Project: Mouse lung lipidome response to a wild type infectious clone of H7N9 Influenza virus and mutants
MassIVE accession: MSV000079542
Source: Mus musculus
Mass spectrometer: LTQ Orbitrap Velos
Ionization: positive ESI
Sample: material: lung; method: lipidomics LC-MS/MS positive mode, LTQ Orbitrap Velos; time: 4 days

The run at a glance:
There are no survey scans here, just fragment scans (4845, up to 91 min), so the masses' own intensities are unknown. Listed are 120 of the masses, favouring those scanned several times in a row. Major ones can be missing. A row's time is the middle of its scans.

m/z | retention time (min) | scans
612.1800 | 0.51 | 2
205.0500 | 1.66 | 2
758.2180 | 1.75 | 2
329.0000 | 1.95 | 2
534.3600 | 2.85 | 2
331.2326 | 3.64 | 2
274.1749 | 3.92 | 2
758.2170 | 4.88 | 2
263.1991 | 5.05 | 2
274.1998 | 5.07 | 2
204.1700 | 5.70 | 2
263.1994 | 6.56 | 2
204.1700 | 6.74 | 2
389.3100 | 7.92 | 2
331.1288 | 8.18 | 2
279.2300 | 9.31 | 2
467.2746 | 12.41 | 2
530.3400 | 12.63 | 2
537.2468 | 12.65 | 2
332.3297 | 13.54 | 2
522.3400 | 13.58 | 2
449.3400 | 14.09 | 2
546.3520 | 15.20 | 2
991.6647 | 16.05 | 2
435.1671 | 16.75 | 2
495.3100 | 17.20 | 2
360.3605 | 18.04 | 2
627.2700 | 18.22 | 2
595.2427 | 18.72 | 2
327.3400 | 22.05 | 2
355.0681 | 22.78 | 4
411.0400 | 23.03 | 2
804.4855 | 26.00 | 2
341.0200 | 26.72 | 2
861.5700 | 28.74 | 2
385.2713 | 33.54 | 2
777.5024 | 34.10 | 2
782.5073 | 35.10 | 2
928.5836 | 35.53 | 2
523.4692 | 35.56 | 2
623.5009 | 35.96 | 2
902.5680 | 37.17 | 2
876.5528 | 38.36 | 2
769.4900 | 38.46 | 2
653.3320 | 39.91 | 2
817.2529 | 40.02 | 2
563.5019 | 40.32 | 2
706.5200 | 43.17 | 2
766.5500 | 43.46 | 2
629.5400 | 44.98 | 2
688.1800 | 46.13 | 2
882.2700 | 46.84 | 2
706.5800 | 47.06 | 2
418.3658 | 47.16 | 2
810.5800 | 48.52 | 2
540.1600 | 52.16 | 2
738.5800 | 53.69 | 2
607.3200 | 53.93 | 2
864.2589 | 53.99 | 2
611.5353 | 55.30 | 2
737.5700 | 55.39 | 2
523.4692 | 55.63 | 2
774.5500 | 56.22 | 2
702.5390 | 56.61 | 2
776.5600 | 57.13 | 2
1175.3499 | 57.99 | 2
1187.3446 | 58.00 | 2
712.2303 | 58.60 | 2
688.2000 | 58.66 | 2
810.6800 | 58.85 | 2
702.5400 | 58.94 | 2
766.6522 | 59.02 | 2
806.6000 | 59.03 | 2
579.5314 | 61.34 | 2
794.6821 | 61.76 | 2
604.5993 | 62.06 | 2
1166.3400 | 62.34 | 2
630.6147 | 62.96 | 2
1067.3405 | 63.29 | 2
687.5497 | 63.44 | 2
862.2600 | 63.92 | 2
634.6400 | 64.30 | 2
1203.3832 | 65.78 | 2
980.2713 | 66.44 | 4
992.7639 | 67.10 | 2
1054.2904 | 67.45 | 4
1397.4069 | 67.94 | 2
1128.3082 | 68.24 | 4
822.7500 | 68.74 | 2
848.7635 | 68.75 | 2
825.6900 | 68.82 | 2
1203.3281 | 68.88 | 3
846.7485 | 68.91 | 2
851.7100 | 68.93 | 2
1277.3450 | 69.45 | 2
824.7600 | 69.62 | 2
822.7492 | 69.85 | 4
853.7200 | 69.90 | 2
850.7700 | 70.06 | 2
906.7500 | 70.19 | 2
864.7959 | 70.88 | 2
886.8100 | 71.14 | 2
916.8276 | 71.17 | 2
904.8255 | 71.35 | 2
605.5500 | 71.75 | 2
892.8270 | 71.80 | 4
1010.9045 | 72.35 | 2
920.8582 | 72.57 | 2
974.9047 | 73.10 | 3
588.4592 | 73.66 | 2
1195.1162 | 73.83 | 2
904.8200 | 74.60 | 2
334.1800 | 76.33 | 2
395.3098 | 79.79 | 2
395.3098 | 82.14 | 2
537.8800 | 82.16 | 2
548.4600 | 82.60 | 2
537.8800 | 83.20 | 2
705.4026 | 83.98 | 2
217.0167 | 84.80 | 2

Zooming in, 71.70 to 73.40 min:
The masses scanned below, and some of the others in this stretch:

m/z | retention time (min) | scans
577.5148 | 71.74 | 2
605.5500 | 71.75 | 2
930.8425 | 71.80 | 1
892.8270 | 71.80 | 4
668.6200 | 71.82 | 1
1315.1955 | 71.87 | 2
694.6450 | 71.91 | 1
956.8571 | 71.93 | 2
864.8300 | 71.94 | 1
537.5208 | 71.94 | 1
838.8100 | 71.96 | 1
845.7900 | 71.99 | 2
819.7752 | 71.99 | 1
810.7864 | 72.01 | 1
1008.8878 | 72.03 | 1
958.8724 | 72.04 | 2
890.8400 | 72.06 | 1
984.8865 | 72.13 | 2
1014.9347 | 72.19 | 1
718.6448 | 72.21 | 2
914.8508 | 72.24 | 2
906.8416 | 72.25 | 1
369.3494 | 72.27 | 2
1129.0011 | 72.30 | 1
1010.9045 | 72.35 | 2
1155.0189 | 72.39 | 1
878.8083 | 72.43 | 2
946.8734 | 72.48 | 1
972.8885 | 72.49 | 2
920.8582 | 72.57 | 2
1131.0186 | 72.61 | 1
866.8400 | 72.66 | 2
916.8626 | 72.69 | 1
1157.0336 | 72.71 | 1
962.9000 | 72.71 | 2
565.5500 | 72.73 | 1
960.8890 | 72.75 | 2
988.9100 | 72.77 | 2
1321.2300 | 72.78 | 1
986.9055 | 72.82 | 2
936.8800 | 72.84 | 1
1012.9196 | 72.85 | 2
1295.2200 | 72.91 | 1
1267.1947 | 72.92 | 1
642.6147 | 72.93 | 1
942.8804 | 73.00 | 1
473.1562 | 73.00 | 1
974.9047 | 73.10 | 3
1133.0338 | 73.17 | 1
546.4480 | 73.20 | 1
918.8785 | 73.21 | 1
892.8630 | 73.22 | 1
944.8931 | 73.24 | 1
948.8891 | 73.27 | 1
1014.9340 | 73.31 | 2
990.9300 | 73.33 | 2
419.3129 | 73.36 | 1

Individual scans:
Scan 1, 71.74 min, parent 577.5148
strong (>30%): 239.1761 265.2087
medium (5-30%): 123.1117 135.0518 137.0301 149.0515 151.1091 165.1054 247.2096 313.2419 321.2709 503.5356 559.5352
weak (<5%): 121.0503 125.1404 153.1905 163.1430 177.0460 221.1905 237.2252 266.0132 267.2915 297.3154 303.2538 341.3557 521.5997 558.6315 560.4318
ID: Composition C37H69O4+; not identified further. A better scan would help confirm this.

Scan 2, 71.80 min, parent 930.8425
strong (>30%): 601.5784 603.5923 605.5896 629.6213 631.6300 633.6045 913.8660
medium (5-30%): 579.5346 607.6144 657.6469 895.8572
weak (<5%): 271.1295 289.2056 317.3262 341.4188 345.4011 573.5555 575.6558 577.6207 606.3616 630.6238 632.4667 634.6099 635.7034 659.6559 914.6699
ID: Composition C59H112NO6+; not identified further. Estimated probability 0.96.
Peak formulas, by exact mass:
629.6213 C43H81O2+
607.6144 C44H79+
601.5784 C40H75NO2+•

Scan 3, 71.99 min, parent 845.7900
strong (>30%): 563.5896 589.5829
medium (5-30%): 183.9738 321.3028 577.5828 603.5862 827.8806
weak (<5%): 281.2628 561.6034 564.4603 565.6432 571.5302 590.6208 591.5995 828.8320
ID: Best ion formula, uncertain: C55H105O5+. Another ion of the same compound would help confirm this. Much of the strong signal is not assigned to this ion.

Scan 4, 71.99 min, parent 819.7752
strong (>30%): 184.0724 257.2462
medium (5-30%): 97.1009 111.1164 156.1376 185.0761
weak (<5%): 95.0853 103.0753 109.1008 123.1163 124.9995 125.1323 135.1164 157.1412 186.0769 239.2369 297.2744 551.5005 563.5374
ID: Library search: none. Formula: undetermined. Small ions: 156.1376 C9H18NO+, 111.1164 C8H15+, 97.1009 C7H13+.

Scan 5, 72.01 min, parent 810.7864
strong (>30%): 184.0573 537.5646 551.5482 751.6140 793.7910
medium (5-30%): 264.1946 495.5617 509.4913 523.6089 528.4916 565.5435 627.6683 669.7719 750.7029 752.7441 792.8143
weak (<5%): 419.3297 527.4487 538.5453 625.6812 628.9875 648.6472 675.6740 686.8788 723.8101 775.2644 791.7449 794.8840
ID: Best ion formula, uncertain: C51H104NO5+.

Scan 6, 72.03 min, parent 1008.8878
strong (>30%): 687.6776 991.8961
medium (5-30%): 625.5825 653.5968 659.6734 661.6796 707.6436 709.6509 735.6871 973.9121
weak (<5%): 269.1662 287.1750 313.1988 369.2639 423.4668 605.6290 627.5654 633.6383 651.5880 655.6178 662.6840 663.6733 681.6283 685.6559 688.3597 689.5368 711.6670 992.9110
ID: Best ion formula, uncertain: C65H118NO6+. A better scan would help confirm this.

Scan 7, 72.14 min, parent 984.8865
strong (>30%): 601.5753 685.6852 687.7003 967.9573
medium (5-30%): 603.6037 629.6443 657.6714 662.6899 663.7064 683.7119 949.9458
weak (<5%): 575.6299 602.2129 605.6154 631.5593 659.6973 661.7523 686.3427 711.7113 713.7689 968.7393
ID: Composition C63H118NO6+; not identified further. Estimated probability 0.90. Likely class: Glycerolipids. A better scan would help confirm this.
Peak formulas, by exact mass:
687.7003 C47H91O2+
685.6852 C47H89O2+
603.6037 C41H79O2+
601.5753 C37H77O5+

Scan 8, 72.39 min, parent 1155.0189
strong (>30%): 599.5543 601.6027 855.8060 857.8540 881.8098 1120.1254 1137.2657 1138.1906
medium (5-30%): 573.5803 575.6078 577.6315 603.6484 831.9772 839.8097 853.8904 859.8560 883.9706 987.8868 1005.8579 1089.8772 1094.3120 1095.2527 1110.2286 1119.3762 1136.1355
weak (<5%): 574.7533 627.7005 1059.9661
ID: Best ion formula, uncertain: C73H136NO8+. A better scan would help confirm this. Much of the strong signal is not assigned to this ion.

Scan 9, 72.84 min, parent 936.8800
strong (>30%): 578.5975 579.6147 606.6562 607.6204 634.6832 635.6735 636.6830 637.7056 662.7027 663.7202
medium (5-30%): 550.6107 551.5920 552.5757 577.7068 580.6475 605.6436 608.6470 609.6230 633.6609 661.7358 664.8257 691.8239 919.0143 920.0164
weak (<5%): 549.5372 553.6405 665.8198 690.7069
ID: Best ion formula, uncertain: C59H116NO6+. What was isolated is the M+2 isotope of that ion.

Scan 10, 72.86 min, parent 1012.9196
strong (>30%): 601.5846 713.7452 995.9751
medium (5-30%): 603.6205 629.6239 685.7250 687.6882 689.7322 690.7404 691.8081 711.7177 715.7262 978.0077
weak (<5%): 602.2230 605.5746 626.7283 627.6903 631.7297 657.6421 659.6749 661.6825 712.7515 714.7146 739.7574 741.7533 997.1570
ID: Best ion formula, uncertain: C65H122NO6+.

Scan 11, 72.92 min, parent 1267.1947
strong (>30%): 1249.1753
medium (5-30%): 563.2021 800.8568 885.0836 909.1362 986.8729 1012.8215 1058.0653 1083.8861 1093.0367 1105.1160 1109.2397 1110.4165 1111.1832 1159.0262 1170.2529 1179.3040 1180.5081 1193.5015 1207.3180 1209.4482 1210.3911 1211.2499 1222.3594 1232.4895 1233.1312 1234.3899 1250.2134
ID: Best ion formula, uncertain: C86H156NO4+. Another ion of the same compound would help confirm this.

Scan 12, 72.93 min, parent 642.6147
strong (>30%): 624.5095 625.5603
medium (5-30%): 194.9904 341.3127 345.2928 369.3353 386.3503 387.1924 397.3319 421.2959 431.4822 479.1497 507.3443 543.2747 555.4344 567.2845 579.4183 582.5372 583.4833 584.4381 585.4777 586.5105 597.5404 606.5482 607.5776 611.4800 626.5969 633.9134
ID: Best ion formula, uncertain: C43H80NO2+.

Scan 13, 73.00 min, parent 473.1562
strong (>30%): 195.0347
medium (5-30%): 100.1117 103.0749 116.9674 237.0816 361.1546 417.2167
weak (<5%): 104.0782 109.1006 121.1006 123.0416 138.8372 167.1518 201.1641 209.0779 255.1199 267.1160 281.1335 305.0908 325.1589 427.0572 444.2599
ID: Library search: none. Formula: undetermined. Small ions: 103.0749 C5H11O2+, 100.1117 C6H14N+.

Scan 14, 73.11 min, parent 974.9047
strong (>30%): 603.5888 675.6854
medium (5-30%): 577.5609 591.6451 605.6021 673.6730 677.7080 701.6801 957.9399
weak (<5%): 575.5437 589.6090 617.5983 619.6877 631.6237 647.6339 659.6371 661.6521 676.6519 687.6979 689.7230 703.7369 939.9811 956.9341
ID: Best ion formula, uncertain: C62H120NO6+. A better scan would help confirm this. Estimated probability 0.83.
Peak formulas, by exact mass:
701.6801 C47H89O3+

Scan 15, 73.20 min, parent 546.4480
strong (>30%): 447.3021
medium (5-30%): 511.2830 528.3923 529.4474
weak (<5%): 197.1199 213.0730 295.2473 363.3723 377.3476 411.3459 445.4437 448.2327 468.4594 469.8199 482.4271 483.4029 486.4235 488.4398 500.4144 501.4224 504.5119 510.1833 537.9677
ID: Best ion formula, uncertain: C34H60NO4+. A better scan would help confirm this. Much of the strong signal is not assigned to this ion.

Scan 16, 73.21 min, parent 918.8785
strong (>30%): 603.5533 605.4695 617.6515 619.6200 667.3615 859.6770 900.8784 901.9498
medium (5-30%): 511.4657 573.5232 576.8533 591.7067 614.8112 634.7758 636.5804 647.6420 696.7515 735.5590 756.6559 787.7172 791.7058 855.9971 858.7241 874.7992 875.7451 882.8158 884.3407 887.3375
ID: Best ion formula, uncertain: C59H116NO5+.

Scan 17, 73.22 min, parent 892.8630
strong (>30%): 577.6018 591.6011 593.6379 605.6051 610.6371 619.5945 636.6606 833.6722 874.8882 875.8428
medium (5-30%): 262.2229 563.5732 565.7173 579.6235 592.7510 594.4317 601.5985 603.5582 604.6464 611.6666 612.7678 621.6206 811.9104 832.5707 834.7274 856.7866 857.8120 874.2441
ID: Best ion formula, uncertain: C57H114NO5+.

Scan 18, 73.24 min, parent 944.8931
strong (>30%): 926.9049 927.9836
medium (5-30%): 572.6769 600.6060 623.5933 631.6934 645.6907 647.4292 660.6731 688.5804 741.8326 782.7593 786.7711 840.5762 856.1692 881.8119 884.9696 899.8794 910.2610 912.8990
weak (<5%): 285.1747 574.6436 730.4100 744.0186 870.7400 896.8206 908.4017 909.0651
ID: Best ion formula, uncertain: C61H118NO5+. A better scan would help confirm this.

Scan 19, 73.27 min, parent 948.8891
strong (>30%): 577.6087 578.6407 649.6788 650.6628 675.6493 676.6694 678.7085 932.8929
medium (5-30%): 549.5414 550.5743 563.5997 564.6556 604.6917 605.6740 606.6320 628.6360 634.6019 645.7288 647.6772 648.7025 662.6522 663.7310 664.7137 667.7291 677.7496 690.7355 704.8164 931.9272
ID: Best ion formula, uncertain: C60H118NO6+.

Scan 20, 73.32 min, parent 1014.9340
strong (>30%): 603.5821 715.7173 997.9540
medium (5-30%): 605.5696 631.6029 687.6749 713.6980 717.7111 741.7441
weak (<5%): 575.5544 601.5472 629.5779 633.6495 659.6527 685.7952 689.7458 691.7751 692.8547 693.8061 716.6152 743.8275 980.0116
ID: Composition C65H124NO6+; not identified further. A better scan would help confirm this.

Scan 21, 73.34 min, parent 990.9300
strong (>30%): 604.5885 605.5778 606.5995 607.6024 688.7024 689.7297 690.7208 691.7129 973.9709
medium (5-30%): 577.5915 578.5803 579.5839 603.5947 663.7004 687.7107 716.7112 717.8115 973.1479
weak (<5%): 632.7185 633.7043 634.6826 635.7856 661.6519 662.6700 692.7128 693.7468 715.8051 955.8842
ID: Best ion formula, uncertain: C63H122NO6+. What was isolated is the M+2 isotope of that ion.

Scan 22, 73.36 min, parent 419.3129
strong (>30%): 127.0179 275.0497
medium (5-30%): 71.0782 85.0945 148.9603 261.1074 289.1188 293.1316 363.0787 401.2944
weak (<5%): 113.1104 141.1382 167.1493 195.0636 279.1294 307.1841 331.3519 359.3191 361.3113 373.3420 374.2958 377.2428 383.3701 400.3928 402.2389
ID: Best ion formula, uncertain: C26H43O4+. Much of the strong signal is not assigned to this ion.

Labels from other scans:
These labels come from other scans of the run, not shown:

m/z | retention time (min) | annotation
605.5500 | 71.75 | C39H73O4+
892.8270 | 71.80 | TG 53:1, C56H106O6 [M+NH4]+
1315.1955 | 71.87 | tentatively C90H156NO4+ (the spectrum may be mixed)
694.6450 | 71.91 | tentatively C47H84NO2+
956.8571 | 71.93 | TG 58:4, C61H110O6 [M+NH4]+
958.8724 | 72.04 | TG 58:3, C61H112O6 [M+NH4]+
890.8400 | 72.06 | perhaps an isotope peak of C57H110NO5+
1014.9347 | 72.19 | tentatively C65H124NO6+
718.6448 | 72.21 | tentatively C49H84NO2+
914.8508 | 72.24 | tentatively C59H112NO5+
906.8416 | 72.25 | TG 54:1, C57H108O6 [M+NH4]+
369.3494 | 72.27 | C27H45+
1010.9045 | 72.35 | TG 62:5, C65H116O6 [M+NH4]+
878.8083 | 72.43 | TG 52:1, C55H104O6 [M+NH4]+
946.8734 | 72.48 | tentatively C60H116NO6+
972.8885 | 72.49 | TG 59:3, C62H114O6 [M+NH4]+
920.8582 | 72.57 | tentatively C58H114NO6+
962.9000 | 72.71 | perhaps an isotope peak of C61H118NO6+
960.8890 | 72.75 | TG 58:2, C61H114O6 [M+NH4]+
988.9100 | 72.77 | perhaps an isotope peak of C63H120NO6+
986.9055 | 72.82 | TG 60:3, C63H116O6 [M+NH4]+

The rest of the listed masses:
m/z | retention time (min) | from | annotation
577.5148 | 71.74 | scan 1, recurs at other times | probably C37H69O4+ (perhaps background, or a peak's tail)
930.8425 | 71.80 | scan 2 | C59H112NO6+
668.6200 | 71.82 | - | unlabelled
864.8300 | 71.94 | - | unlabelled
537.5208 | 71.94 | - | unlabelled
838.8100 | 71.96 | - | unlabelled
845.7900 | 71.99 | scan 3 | tentatively C55H105O5+ (the spectrum may be mixed)
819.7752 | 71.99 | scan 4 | unlabelled
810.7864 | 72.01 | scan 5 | tentatively C51H104NO5+
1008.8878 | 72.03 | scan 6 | tentatively C65H118NO6+
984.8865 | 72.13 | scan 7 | probably C63H118NO6+
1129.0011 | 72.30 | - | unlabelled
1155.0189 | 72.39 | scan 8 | tentatively C73H136NO8+ (the spectrum may be mixed)
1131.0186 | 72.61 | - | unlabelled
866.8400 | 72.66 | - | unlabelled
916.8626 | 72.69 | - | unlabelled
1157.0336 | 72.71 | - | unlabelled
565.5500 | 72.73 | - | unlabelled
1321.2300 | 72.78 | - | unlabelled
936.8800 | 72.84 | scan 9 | perhaps an isotope peak of C59H116NO6+
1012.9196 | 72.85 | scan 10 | tentatively C65H122NO6+
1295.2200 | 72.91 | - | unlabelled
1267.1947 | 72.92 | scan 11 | tentatively C86H156NO4+
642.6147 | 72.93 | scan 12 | tentatively C43H80NO2+
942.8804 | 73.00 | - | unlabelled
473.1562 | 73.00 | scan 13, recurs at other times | unlabelled (perhaps background, or a peak's tail)
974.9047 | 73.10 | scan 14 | tentatively C62H120NO6+
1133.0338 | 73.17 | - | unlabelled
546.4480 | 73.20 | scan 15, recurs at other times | tentatively C34H60NO4+ (the spectrum may be mixed) (perhaps background, or a peak's tail)
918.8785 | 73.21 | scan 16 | tentatively C59H116NO5+
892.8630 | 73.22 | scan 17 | tentatively C57H114NO5+
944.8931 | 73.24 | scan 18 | tentatively C61H118NO5+
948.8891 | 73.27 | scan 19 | tentatively C60H118NO6+
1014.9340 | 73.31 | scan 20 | probably C65H124NO6+
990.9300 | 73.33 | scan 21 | perhaps an isotope peak of C63H122NO6+
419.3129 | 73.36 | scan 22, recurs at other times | tentatively C26H43O4+ (the spectrum may be mixed) (perhaps background, or a peak's tail)